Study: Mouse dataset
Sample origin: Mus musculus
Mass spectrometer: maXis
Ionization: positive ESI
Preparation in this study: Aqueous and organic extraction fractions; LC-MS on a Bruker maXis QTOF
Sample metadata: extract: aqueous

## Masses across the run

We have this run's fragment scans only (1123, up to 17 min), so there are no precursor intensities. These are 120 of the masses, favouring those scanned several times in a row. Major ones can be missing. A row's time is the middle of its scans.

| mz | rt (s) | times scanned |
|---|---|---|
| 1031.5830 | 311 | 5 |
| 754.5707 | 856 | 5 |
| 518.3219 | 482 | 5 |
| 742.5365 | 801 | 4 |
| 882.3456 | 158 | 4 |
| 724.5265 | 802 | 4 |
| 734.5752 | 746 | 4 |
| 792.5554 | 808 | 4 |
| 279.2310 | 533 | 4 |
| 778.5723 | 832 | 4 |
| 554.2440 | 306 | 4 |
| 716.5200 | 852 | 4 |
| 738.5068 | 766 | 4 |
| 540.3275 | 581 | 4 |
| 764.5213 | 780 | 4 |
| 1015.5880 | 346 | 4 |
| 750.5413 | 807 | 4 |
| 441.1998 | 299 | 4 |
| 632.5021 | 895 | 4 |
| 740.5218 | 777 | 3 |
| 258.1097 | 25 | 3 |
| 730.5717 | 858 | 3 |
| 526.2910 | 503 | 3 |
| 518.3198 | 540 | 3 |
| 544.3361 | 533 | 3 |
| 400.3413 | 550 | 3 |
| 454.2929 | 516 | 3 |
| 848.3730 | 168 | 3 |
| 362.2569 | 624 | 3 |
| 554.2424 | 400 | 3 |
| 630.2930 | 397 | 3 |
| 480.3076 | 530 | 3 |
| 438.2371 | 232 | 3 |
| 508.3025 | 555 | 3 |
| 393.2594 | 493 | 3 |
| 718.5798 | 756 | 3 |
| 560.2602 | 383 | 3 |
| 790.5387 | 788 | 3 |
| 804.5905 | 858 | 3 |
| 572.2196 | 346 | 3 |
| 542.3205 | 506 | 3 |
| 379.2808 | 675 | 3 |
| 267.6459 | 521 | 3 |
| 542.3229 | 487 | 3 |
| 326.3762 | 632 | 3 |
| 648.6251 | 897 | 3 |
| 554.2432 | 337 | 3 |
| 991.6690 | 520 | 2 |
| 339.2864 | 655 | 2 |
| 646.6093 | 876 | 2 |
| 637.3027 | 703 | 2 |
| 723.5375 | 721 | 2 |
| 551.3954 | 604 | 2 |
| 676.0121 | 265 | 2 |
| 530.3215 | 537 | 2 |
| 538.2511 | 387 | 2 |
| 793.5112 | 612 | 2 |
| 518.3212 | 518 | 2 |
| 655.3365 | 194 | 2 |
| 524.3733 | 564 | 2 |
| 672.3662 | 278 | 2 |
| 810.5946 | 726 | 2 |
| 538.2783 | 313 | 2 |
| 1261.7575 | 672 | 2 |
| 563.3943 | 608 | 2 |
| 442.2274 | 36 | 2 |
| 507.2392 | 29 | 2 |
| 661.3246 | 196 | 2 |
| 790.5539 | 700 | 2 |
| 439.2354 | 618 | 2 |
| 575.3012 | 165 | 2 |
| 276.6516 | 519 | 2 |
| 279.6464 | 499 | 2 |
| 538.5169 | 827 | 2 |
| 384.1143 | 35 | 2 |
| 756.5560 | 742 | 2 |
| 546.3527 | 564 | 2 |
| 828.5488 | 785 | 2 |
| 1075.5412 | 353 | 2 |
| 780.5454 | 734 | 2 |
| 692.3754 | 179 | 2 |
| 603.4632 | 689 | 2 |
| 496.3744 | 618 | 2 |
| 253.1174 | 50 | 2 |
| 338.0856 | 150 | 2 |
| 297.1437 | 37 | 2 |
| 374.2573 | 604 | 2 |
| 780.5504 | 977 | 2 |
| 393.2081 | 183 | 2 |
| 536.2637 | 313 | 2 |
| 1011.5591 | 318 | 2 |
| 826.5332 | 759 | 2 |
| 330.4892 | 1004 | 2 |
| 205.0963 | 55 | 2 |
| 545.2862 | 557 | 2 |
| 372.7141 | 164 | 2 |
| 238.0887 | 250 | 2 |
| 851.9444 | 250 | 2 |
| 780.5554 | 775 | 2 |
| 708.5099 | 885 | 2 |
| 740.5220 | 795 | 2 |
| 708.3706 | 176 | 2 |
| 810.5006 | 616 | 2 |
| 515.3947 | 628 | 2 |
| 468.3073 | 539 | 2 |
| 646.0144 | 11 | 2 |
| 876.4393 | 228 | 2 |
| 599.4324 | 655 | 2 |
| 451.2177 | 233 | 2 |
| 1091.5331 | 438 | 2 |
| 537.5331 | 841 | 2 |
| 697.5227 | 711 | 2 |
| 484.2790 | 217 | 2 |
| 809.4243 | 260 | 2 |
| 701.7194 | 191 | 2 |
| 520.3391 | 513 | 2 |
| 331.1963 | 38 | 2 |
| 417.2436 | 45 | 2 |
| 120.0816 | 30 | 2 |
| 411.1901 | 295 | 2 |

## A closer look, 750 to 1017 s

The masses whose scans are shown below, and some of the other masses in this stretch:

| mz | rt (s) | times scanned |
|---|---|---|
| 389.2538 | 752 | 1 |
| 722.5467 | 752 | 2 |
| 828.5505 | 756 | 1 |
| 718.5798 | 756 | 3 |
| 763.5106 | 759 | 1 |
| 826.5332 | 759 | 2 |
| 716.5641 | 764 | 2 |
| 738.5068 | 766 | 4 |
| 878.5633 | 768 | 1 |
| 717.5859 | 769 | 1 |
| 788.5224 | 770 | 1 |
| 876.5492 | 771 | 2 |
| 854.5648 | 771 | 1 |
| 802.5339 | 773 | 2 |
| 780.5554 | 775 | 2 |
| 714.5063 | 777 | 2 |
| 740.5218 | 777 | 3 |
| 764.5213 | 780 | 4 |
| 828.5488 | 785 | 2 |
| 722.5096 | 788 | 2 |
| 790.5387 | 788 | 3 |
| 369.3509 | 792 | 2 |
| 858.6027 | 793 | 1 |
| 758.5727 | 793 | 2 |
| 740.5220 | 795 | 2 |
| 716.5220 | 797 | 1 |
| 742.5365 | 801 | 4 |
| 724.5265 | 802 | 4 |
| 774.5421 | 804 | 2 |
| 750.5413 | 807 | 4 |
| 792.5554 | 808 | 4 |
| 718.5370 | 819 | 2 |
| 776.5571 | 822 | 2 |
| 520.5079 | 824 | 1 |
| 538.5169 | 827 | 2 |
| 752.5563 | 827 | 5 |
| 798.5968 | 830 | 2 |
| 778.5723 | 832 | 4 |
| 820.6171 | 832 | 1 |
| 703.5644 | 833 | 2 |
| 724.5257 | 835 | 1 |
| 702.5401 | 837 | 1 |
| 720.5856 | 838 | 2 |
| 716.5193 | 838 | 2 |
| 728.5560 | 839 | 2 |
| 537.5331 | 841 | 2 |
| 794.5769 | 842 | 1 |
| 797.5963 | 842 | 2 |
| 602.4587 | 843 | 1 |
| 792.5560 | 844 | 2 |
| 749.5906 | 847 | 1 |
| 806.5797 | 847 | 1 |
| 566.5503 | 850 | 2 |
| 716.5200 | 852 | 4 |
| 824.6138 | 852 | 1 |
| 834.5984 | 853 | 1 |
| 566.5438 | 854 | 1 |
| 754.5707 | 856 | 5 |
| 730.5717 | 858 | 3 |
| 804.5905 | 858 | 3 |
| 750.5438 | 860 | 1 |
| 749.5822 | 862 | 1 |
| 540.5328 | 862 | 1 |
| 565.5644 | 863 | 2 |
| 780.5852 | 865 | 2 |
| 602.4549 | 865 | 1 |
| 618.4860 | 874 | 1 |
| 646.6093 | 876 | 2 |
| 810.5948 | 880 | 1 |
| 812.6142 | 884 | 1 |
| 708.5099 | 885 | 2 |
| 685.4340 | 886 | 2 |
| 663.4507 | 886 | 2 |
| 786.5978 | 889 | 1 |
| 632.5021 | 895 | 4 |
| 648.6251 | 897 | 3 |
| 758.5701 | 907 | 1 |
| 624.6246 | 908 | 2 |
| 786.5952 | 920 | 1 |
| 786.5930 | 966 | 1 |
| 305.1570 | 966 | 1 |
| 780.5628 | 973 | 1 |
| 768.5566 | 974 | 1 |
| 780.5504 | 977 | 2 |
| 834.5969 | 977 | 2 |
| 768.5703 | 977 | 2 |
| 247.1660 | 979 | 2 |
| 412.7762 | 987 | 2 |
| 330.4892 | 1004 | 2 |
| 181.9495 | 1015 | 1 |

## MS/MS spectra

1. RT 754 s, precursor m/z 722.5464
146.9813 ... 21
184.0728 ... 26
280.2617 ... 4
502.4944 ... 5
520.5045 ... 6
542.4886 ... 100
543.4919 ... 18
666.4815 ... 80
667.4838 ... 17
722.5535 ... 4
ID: Ion formula probably C40H77NNaO8+. A better scan would help confirm this.

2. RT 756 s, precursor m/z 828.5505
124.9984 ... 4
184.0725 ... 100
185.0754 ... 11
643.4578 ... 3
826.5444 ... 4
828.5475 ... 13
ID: Likely formula C48H78NO8P ([M+H]+, ion C48H79NO8P+). Confidence 0.95.

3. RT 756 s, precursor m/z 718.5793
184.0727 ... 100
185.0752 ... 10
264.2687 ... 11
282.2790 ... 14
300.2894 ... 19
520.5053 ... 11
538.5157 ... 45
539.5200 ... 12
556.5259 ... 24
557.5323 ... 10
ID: Neutral losses: C6H10O5 to 556.5259, C6H12O6 to 538.5157.

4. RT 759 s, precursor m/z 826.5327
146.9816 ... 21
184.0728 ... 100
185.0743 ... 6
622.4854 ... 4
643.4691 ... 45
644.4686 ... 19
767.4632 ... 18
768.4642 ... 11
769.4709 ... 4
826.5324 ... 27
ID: Tentatively the lipid PC 40:9;O (C48H78NO9P, [M+H-H2O]+). A better scan would help confirm this. Confidence 0.60.
Assigned peaks: m/z 767.4632 C45H68O8P+ loss of C3H9N; m/z 826.5324 C48H77NO8P+ precursor

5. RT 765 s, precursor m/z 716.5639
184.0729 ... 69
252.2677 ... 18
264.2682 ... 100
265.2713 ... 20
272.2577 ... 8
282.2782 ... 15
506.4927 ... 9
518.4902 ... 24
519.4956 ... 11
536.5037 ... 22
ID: Ranked ion formulas (unconfirmed): C47H74NO4+, score 0.10. Neutral losses: C6H12O6 to 536.5037.

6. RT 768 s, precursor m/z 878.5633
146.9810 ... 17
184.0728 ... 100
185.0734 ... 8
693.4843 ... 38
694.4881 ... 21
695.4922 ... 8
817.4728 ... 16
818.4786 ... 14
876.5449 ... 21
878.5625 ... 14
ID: [M+H]+ of PC 44:12, C52H80NO8P. Confidence 0.91.
Assigned peaks: m/z 694.4881 C43H69NO4P+ loss of C9H12O4; m/z 878.5625 C52H81NO8P+ precursor

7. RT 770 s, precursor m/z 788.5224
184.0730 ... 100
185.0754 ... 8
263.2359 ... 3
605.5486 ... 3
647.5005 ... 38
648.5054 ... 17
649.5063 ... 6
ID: The ion is C45H75NO8P+. Confidence 0.92.
Assigned peaks: m/z 647.5005 C43H67O4+ loss of C2H8NO4P

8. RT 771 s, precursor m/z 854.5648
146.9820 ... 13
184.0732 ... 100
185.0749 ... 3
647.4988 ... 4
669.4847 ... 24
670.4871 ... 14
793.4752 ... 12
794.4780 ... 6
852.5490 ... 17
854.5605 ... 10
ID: Likely formula C50H80NO8P ([M+H]+, ion C50H81NO8P+). Confidence 0.90.

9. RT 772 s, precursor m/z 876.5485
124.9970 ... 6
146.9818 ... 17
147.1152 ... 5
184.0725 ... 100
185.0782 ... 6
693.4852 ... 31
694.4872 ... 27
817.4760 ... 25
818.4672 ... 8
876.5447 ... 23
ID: Elutes with scan 8, and the two masses fit one molecule, C50H80NO8P, as [M+H]+ there and [M+Na]+ here. That would make the ion C50H80NNaO8P+.
Assigned peaks: m/z 146.9818 C2H5NaO4P+; m/z 817.4760 C47H71NaO8P+ loss of C3H9N; m/z 818.4672 C46H70NNaO8P+ loss of C4H10; m/z 876.5447 C50H80NNaO8P+ precursor

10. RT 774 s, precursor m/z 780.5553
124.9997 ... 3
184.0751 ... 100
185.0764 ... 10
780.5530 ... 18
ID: Likely formula C44H78NO8P ([M+H]+, ion C44H79NO8P+). Confidence 0.99.

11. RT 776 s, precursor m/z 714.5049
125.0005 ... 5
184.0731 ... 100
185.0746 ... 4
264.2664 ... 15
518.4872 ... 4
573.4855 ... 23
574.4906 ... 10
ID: The ion is C39H73NO8P+. Confidence 0.97.
Assigned peaks: m/z 125.0005 C2H6O4P+; m/z 264.2664 C18H34N+; m/z 573.4855 C37H65O4+ loss of C2H8NO4P

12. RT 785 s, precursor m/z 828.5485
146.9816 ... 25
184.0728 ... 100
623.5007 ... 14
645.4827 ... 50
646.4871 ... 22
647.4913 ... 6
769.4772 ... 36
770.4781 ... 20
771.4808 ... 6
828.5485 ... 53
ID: Ion formula probably C46H80NNaO8P+. Confidence 0.89.
Assigned peaks: m/z 146.9816 C2H5NaO4P+; m/z 769.4772 C43H71NaO8P+ loss of C3H9N; m/z 828.5485 C46H80NNaO8P+ precursor

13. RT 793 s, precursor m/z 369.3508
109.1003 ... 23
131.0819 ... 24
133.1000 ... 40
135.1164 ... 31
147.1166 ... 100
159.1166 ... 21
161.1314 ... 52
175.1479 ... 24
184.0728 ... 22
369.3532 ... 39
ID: The ion is C27H45+. Confidence 0.99. Class: Steroids and steroid derivatives.
Assigned peaks: m/z 109.1003 C8H13+; m/z 133.1000 C10H13+; m/z 135.1164 C10H15+; m/z 147.1166 C11H15+; m/z 159.1166 C12H15+; m/z 161.1314 C12H17+; m/z 175.1479 C13H19+ loss of C14H26; m/z 369.3532 C27H45+ precursor

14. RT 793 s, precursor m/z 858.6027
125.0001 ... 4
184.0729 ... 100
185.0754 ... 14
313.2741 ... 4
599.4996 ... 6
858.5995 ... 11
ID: phosphatidylcholine; PC 42:8; C50H84NO8P; [M+H]+.
Assigned peaks: m/z 125.0001 C2H6O4P+; m/z 313.2741 C19H37O3+; m/z 599.4996 C39H67O4+; m/z 858.5995 C50H85NO8P+ precursor

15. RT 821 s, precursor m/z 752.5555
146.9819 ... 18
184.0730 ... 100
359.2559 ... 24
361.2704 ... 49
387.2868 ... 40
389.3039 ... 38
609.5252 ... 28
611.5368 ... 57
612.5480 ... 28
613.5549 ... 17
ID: The ion is C43H79NO7P+. Confidence 0.92.
Assigned peaks: m/z 359.2559 C23H35O3+; m/z 361.2704 C23H37O3+; m/z 387.2868 C25H39O3+; m/z 389.3039 C25H41O3+; m/z 609.5252 C41H69O3+; m/z 611.5368 C41H71O3+ loss of C2H8NO4P; m/z 612.5480 C37H75NO3P+ loss of C6H4O4; m/z 613.5549 C41H73O3+ loss of C2H6NO4P

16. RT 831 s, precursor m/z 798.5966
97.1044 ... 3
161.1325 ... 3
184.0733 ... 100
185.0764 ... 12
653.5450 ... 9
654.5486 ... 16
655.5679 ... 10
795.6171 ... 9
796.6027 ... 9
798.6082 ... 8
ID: Ion formula probably C45H85NO8P+.
Assigned peaks: m/z 655.5679 C43H75O4+

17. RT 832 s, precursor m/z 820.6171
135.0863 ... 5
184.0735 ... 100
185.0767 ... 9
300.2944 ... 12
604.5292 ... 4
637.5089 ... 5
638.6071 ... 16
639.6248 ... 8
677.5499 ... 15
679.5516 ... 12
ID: Lipid: PC O-40:6 (C48H86NO7P, [M+H]+).
Assigned peaks: m/z 604.5292 C38H70NO4+; m/z 637.5089 C35H74O7P+ loss of C13H13N; m/z 638.6071 C40H80NO4+ loss of C8H7O3P; m/z 639.6248 C41H83O4+ loss of C7H4NO3P

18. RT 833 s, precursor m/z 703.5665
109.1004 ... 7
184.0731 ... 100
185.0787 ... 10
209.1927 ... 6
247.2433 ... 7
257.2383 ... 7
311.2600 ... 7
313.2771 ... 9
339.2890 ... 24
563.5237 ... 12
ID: Unknown.

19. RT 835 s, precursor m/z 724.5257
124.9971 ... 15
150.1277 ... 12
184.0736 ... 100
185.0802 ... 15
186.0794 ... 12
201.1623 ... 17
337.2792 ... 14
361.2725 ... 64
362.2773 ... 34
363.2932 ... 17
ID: Ion formula probably C41H75NO7P+. Confidence 0.76.
Assigned peaks: m/z 150.1277 C10H16N+; m/z 185.0802 C9H13O4+; m/z 201.1623 C15H21+; m/z 361.2725 C23H37O3+; m/z 362.2773 C19H41NO3P+

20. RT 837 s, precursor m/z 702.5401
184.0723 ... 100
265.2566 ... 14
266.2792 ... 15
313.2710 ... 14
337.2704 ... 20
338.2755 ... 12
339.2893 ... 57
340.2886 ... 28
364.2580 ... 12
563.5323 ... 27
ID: Ion formula probably C39H77NO7P+. Confidence 0.76. Class: Glycerophospholipids.
Assigned peaks: m/z 313.2710 C19H37O3+; m/z 337.2704 C21H37O3+; m/z 339.2893 C21H39O3+; m/z 364.2580 C18H39NO4P+

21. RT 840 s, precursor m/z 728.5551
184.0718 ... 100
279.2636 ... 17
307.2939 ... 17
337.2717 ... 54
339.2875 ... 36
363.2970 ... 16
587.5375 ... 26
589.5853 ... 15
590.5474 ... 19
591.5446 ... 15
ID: Ion formula probably C41H79NO7P+. Confidence 0.70.
Assigned peaks: m/z 337.2717 C21H37O3+; m/z 339.2875 C21H39O3+; m/z 587.5375 C39H71O3+ loss of C2H8NO4P; m/z 590.5474 C38H72NO3+ loss of C3H7O4P; m/z 591.5446 C35H76O4P+ loss of C6H3NO3

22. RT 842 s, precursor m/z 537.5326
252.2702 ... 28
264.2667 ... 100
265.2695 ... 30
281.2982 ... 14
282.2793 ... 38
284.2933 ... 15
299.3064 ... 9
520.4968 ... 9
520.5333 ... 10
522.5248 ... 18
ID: [M+H]+ of C34H68N2O2; a weak lead is N-[2-(hexadecanoylamino)ethyl]hexadecanamide, CCCCCCCCCCCCCCCC(=O)NCCNC(=O)CCCCCCCCCCCCCCC or something close to it. Confidence 0.62. Class: Fatty Acyls. A better scan would help confirm this.
Assigned peaks: m/z 264.2667 C18H34N+; m/z 282.2793 C18H36NO+; m/z 284.2933 C18H38NO+; m/z 299.3064 C18H39N2O+

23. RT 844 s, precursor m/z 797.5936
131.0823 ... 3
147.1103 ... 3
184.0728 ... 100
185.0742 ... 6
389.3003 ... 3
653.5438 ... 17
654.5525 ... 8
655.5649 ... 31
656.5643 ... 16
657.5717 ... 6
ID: Ion formula probably C45H83NO8P+. The selected precursor is its M+1 isotope peak. Confidence 0.54.

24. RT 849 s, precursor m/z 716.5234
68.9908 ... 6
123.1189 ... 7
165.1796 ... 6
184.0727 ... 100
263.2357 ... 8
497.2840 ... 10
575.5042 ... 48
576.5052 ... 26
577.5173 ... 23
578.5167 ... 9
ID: The ion is C39H75NO8P+. Confidence 0.98. Class: Glycerophospholipids.
Assigned peaks: m/z 263.2357 C18H31O+; m/z 575.5042 C37H67O4+ loss of C2H8NO4P; m/z 576.5052 C33H71NO4P+ loss of C6H4O4; m/z 577.5173 C37H69O4+ loss of C2H6NO4P

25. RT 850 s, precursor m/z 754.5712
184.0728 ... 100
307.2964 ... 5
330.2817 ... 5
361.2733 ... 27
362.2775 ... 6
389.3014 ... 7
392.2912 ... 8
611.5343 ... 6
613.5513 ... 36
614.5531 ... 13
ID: The ion is C43H81NO7P+. Confidence 0.92. Class: Glycerophospholipids.
Assigned peaks: m/z 307.2964 C21H39O+; m/z 361.2733 C23H37O3+; m/z 389.3014 C25H41O3+; m/z 613.5513 C41H73O3+ loss of C2H8NO4P

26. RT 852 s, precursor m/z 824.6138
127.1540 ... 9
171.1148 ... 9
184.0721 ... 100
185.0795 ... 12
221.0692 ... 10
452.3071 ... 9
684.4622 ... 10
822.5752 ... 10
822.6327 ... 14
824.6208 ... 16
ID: Ion formula probably C47H87NO8P+. Confidence 0.76. Class: Glycerophospholipids.
Assigned peaks: m/z 171.1148 C13H15+; m/z 185.0795 C9H13O4+; m/z 684.4622 C37H67NO8P+ loss of C10H20; m/z 824.6208 C47H87NO8P+ precursor

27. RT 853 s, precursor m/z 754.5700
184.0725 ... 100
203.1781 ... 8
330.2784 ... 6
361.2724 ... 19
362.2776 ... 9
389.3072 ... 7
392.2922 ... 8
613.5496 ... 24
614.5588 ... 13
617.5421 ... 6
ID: The ion is C43H81NO7P+. Confidence 0.92. Class: Glycerophospholipids.
Assigned peaks: m/z 203.1781 C15H23+; m/z 330.2784 C22H36NO+; m/z 361.2724 C23H37O3+; m/z 613.5496 C41H73O3+ loss of C2H8NO4P; m/z 614.5588 C37H77NO3P+ loss of C6H4O4

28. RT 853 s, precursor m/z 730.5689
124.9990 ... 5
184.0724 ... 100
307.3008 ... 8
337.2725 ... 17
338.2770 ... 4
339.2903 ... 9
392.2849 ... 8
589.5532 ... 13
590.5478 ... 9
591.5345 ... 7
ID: Ion formula probably C41H81NO7P+. Confidence 0.76. Class: Glycerophospholipids.
Assigned peaks: m/z 124.9990 C2H6O4P+; m/z 307.3008 C21H39O+; m/z 337.2725 C21H37O3+; m/z 589.5532 C39H73O3+ loss of C2H8NO4P; m/z 590.5478 C38H72NO3+ loss of C3H9O4P; m/z 591.5345 C38H71O4+ loss of C3H10NO3P

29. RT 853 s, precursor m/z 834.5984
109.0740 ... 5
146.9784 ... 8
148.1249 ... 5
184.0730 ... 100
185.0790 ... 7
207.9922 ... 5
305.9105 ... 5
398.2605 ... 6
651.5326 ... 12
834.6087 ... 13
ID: Likely formula C48H84NO8P ([M+H]+, ion C48H85NO8P+). Confidence 0.93.

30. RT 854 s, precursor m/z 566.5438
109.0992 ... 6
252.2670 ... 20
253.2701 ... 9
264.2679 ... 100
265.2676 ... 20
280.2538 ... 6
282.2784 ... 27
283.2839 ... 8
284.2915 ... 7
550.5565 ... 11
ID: Likely the lipid Cer 36:1;O2 (C36H71NO3, [M+H]+). A better scan would help confirm this. Confidence 0.71.
Assigned peaks: m/z 252.2670 C17H34N+; m/z 264.2679 C18H34N+; m/z 282.2784 C18H36NO+; m/z 284.2915 C18H38NO+

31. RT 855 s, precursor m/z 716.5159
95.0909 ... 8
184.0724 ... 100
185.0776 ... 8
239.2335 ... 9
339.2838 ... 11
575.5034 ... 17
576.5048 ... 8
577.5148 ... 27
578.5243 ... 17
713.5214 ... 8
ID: Ion formula probably C39H75NO8P+. Confidence 0.76.
Assigned peaks: m/z 575.5034 C37H67O4+ loss of C2H8NO4P; m/z 577.5148 C37H69O4+ loss of C2H6NO4P

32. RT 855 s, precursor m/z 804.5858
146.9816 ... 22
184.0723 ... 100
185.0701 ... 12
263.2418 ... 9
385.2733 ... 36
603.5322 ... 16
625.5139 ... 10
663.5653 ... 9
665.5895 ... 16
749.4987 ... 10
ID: Ion formula probably C47H83NO7P+. Confidence 0.80.
Assigned peaks: m/z 385.2733 C25H37O3+; m/z 603.5322 C39H71O4+; m/z 665.5895 C45H77O3+ loss of C2H6NO4P

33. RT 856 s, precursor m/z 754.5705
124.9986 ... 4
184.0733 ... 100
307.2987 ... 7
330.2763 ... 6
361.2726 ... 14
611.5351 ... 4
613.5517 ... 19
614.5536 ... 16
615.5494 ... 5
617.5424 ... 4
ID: The ion is C43H81NO7P+. Confidence 0.92.
Assigned peaks: m/z 124.9986 C2H6O4P+; m/z 307.2987 C21H39O+; m/z 330.2763 C22H36NO+; m/z 361.2726 C23H37O3+; m/z 611.5351 C41H71O3+; m/z 613.5517 C41H73O3+ loss of C2H8NO4P

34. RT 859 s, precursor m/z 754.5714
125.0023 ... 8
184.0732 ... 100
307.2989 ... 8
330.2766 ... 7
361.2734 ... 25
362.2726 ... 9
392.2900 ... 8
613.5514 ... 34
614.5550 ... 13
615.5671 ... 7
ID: The ion is C43H81NO7P+. Confidence 0.92. Class: Glycerophospholipids.
Assigned peaks: m/z 307.2989 C21H39O+; m/z 330.2766 C22H36NO+; m/z 361.2734 C23H37O3+; m/z 613.5514 C41H73O3+ loss of C2H8NO4P; m/z 615.5671 C41H75O3+ loss of C2H6NO4P

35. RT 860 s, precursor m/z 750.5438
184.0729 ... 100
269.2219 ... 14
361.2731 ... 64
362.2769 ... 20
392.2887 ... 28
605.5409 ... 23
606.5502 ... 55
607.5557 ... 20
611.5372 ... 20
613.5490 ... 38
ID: Ion formula probably C41H78NNaO7P+. This ion alone may not settle the call. Confidence 0.79.
Assigned peaks: m/z 611.5372 C39H72NaO3+ loss of C2H6NO4P; m/z 613.5490 C39H74NaO3+ loss of C2H4NO4P

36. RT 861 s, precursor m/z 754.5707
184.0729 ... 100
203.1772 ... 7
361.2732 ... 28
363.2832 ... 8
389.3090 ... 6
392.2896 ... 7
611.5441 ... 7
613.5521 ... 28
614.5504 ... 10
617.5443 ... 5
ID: The ion is C43H81NO7P+. Confidence 0.92.
Assigned peaks: m/z 203.1772 C15H23+; m/z 361.2732 C23H37O3+; m/z 392.2896 C20H43NO4P+; m/z 613.5521 C41H73O3+ loss of C2H8NO4P; m/z 614.5504 C40H72NO3+ loss of C3H9O4P

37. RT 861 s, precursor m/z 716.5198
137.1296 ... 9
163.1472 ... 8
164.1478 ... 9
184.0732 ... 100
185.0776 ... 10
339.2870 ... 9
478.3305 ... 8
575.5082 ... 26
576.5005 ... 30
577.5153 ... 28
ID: The ion is C39H75NO8P+. Confidence 0.98.
Assigned peaks: m/z 163.1472 C12H19+; m/z 339.2870 C21H39O3+; m/z 478.3305 C24H49NO6P+; m/z 577.5153 C37H69O4+ loss of C2H6NO4P

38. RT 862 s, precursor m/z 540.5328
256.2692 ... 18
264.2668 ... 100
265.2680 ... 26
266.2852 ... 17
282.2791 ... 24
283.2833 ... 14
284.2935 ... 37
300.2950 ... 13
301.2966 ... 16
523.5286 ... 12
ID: Ion formula probably C34H70NO3+. Confidence 0.77.
Assigned peaks: m/z 264.2668 C18H34N+; m/z 266.2852 C18H36N+; m/z 282.2791 C18H36NO+; m/z 284.2935 C18H38NO+

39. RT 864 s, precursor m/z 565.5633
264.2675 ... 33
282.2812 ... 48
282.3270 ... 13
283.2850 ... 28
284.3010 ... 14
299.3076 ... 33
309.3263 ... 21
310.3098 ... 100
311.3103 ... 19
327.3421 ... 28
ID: Ion formula probably C36H73N2O2+. Confidence 0.57.
Structure candidates for C36H72N2O2 [M+H]+, most likely first: N-[2-(hexadecanoylamino)ethyl]octadecanamide, CCCCCCCCCCCCCCCCCC(=O)NCCNC(=O)CCCCCCCCCCCCCCC: 0.34; N-[4-(hexadecanoylamino)butyl]hexadecanamide, CCCCCCCCCCCCCCCC(=O)NCCCCNC(=O)CCCCCCCCCCCCCCC: 0.07; other: 0.59
Assigned peaks: m/z 264.2675 C18H34N+; m/z 309.3263 C20H41N2+; m/z 310.3098 C20H40NO+

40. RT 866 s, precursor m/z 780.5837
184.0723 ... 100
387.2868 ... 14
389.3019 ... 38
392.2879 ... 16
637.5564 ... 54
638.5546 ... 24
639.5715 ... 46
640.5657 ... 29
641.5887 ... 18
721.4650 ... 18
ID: Ion formula probably C45H83NO7P+. Confidence 0.59.
Assigned peaks: m/z 387.2868 C25H39O3+; m/z 389.3019 C25H41O3+; m/z 392.2879 C20H43NO4P+; m/z 637.5564 C43H73O3+; m/z 639.5715 C43H75O3+ loss of C2H8NO4P; m/z 640.5657 C42H74NO3+ loss of C3H9O4P; m/z 641.5887 C43H77O3+ loss of C2H6NO4P

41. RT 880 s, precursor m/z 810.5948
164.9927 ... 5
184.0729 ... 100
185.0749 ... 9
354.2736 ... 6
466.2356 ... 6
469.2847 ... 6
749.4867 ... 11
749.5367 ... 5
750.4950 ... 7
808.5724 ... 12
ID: Likely the lipid PC 38:4 (C46H84NO8P, [M+H]+). Confidence 0.76.
Assigned peaks: m/z 164.9927 C4H6O5P+; m/z 354.2736 C17H41NO4P+

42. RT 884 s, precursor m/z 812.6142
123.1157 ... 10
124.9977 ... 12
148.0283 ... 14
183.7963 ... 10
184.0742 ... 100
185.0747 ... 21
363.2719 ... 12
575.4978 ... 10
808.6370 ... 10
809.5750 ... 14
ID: The ion is C46H87NO8P+. Confidence 0.98.
Assigned peaks: m/z 123.1157 C9H15+

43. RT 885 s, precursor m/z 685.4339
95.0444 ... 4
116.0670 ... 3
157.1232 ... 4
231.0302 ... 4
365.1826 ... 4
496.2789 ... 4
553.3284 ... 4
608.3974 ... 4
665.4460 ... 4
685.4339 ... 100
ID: The ion is C42H63NaO4P+. This ion alone may not settle the call.

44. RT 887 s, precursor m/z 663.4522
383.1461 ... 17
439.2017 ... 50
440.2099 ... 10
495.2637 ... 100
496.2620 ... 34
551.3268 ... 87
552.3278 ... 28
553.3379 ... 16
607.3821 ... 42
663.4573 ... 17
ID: Tentative: Tris(2,4-di-tert-butylphenyl)phosphate (C42H63O4P, [M+H]+), CC(C)(C)c1ccc(OP(=O)(Oc2ccc(C(C)(C)C)cc2C(C)(C)C)Oc2ccc(C(C)(C)C)cc2C(C)(C)C)c(C(C)(C)C)c1, or a close isomer.
Assigned peaks: m/z 439.2017 C26H32O4P+; m/z 495.2637 C30H40O4P+ loss of C12H24; m/z 551.3268 C34H48O4P+ loss of C8H16; m/z 553.3379 C34H50O4P+ loss of C8H14; m/z 663.4573 C42H64O4P+ precursor

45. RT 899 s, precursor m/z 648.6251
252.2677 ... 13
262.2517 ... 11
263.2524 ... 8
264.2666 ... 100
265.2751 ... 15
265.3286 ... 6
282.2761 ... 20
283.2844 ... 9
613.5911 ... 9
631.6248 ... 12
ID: Fragments are those of a ceramide. Mass fits Cer 18:1;O2/24:1, C42H81NO3, as [M+H]+. Double-bond positions are not determined.
Assigned peaks: m/z 252.2677 C17H34N+; m/z 262.2517 C18H32N+; m/z 264.2666 C18H34N+; m/z 282.2761 C18H36NO+; m/z 613.5911 C42H77O2+ loss of H2O + NH3

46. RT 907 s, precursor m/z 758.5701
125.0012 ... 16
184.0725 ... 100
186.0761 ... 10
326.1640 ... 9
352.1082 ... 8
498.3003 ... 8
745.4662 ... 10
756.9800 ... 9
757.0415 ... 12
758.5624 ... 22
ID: Likely the lipid PC 34:2 (C42H80NO8P, [M+H]+). Confidence 0.76.

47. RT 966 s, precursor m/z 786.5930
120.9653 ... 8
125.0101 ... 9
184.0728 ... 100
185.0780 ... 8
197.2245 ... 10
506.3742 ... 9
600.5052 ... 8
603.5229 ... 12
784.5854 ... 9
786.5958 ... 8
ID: Ion formula probably C44H85NO8P+. Confidence 0.74.
Assigned peaks: m/z 197.2245 C14H29+; m/z 600.5052 C35H71NO4P+ loss of C9H14O4; m/z 786.5958 C44H85NO8P+ precursor

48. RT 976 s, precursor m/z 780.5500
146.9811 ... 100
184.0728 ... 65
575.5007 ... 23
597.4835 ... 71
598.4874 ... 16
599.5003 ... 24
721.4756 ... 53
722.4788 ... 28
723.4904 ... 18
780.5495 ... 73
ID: Tentatively the lipid PC 34:2 (C42H80NO8P, [M+Na]+). Confidence 0.58.
Assigned peaks: m/z 146.9811 C2H5NaO4P+; m/z 721.4756 C39H71NaO8P+ loss of C3H9N; m/z 723.4904 C39H73NaO8P+ loss of C3H7N

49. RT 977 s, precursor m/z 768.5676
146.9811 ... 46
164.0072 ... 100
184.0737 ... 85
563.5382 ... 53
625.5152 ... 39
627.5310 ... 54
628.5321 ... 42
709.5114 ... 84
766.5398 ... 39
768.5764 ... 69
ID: No annotation.

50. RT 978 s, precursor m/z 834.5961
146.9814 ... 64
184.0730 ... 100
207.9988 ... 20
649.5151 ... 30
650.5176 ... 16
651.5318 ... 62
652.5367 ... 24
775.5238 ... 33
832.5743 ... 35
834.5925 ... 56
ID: Likely the lipid PC 40:6 (C48H84NO8P, [M+H]+). A better scan would help confirm this. Confidence 0.74.
Assigned peaks: m/z 207.9988 C5H7NO6P+; m/z 775.5238 C45H76O8P+ loss of C3H9N; m/z 834.5925 C48H85NO8P+ precursor

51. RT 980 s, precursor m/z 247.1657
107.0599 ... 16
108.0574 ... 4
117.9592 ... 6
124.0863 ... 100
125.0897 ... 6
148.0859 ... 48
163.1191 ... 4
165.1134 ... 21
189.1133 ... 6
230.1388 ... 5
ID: Ion formula probably C12H19N6+. Confidence 0.74.
Assigned peaks: m/z 107.0599 C6H7N2+ loss of C6H12N4; m/z 124.0863 C6H10N3+ loss of C6H9N3; m/z 148.0859 C8H10N3+ loss of C4H9N3; m/z 165.1134 C8H13N4+ loss of C4H6N2; m/z 189.1133 C10H13N4+ loss of C2H6N2; m/z 230.1388 C12H16N5+ loss of NH3

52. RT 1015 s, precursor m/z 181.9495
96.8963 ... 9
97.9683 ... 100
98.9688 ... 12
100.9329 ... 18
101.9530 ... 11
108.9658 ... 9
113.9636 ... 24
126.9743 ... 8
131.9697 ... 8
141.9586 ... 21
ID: Likely inorganic or metal-containing ion. A better scan would help confirm this. Confidence 0.78.

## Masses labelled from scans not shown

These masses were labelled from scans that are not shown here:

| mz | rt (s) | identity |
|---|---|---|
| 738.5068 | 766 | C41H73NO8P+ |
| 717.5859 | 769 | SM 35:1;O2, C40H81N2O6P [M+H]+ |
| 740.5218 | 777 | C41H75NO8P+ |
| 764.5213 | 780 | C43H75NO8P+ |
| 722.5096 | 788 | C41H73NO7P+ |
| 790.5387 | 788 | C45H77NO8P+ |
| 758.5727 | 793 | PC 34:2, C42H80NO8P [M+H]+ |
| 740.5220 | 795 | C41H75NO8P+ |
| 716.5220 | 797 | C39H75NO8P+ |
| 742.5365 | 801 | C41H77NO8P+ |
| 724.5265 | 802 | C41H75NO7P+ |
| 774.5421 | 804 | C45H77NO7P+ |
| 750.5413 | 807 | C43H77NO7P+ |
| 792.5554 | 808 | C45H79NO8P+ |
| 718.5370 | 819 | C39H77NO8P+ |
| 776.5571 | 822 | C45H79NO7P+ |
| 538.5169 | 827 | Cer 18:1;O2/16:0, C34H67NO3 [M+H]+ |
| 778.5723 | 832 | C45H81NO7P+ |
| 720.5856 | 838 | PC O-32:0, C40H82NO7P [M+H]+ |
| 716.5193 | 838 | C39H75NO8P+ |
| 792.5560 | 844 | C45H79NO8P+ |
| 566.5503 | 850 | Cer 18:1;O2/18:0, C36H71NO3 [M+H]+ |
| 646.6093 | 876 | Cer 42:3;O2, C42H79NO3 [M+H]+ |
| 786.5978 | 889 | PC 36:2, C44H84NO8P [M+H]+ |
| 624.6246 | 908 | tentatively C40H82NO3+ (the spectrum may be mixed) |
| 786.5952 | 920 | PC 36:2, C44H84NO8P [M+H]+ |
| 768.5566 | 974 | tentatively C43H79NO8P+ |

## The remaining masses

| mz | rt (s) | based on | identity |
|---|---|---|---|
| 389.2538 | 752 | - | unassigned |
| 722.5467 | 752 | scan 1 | tentatively C40H77NNaO8+ |
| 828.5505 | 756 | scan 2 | probably C48H78NO8P [M+H]+ |
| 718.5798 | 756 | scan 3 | unassigned |
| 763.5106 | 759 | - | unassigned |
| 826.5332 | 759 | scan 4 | tentatively PC 40:9;O, C48H78NO9P [M+H-H2O]+ |
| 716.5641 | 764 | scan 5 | unassigned |
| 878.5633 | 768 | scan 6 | PC 44:12, C52H80NO8P [M+H]+ |
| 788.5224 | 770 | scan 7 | C45H75NO8P+ |
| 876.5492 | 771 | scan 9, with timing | probably [M+Na]+ of the molecule that gives 854.5648 (C50H80NO8P) |
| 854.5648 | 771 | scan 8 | probably C50H80NO8P [M+H]+ |
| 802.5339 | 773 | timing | probably [M+Na]+ of the molecule that gives 780.5554 (C44H78NO8P) |
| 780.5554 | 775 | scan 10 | probably C44H78NO8P [M+H]+ |
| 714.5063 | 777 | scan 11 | C39H73NO8P+ |
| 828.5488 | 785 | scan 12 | tentatively C46H80NNaO8P+ |
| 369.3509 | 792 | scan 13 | C27H45+ |
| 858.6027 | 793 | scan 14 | PC 42:8, C50H84NO8P [M+H]+ |
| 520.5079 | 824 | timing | probably [M+H-H2O]+ of the molecule that gives 538.5169 (Cer 18:1;O2/16:0) |
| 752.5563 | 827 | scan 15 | C43H79NO7P+ |
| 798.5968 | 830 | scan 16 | tentatively C45H85NO8P+ |
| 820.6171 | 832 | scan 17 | PC O-40:6, C48H86NO7P [M+H]+ |
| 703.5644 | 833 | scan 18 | unassigned |
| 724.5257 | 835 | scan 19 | tentatively C41H75NO7P+ |
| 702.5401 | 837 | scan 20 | tentatively C39H77NO7P+ |
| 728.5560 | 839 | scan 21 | tentatively C41H79NO7P+ |
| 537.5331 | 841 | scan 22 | tentatively N-[2-(hexadecanoylamino)ethyl]hexadecanamide or an isomer, C34H68N2O2 [M+H]+, usually a lab contaminant |
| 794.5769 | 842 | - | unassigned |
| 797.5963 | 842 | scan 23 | perhaps an isotope peak of C45H83NO8P+ |
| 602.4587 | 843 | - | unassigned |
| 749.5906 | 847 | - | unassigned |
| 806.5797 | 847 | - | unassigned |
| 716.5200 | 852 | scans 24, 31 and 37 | C39H75NO8P+ |
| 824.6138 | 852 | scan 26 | tentatively C47H87NO8P+ |
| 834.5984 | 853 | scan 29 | probably C48H84NO8P [M+H]+ |
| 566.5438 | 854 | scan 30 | likely Cer 36:1;O2, C36H71NO3 [M+H]+ |
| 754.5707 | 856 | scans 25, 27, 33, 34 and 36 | C43H81NO7P+ |
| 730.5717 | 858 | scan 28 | tentatively C41H81NO7P+ |
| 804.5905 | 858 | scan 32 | tentatively C47H83NO7P+ |
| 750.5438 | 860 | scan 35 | tentatively C41H78NNaO7P+ |
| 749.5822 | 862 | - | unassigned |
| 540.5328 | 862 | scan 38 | tentatively C34H70NO3+ |
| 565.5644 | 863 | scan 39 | tentatively C36H73N2O2+ |
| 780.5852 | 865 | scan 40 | tentatively C45H83NO7P+ |
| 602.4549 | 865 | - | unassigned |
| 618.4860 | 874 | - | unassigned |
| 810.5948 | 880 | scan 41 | likely PC 38:4, C46H84NO8P [M+H]+ |
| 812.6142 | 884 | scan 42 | C46H87NO8P+ |
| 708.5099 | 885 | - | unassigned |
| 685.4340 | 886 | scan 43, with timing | probably [M+Na]+ of the molecule that gives 663.4507 (tentatively Tris(2,4-di-tert-butylphenyl)phosphate or an isomer), usually a lab contaminant |
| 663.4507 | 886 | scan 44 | tentatively Tris(2,4-di-tert-butylphenyl)phosphate or an isomer, C42H63O4P [M+H]+, usually a lab contaminant |
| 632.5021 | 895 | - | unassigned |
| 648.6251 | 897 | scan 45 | Cer 18:1;O2/24:1, C42H81NO3 [M+H]+ |
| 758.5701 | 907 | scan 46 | likely PC 34:2, C42H80NO8P [M+H]+ |
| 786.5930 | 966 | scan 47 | tentatively C44H85NO8P+ |
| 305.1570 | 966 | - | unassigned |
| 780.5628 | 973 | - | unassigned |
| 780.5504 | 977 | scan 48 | tentatively PC 34:2, C42H80NO8P [M+Na]+ |
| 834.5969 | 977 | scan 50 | likely PC 40:6, C48H84NO8P [M+H]+ |
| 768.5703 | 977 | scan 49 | unassigned |
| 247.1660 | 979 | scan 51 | tentatively C12H19N6+ |
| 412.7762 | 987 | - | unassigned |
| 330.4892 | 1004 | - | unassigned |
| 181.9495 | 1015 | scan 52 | probably an inorganic or metal-containing ion |

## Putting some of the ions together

- At 771 s, 2 masses probably come from one molecule, C50H80NO8P: 854.5648 [M+H]+ and 876.5492 [M+Na]+.
- At 775 s, 2 masses probably come from one molecule, C44H78NO8P: 780.5554 [M+H]+ and 802.5339 [M+Na]+.
- At 827 s, 2 masses probably come from one molecule, Cer 18:1;O2/16:0 (C34H67NO3): 538.5169 [M+H]+ and 520.5079 [M+H-H2O]+.
- At 886 s, 2 masses probably come from one molecule, tentatively Tris(2,4-di-tert-butylphenyl)phosphate or an isomer (C42H63O4P), usually a lab contaminant: 663.4507 [M+H]+ and 685.4340 [M+Na]+.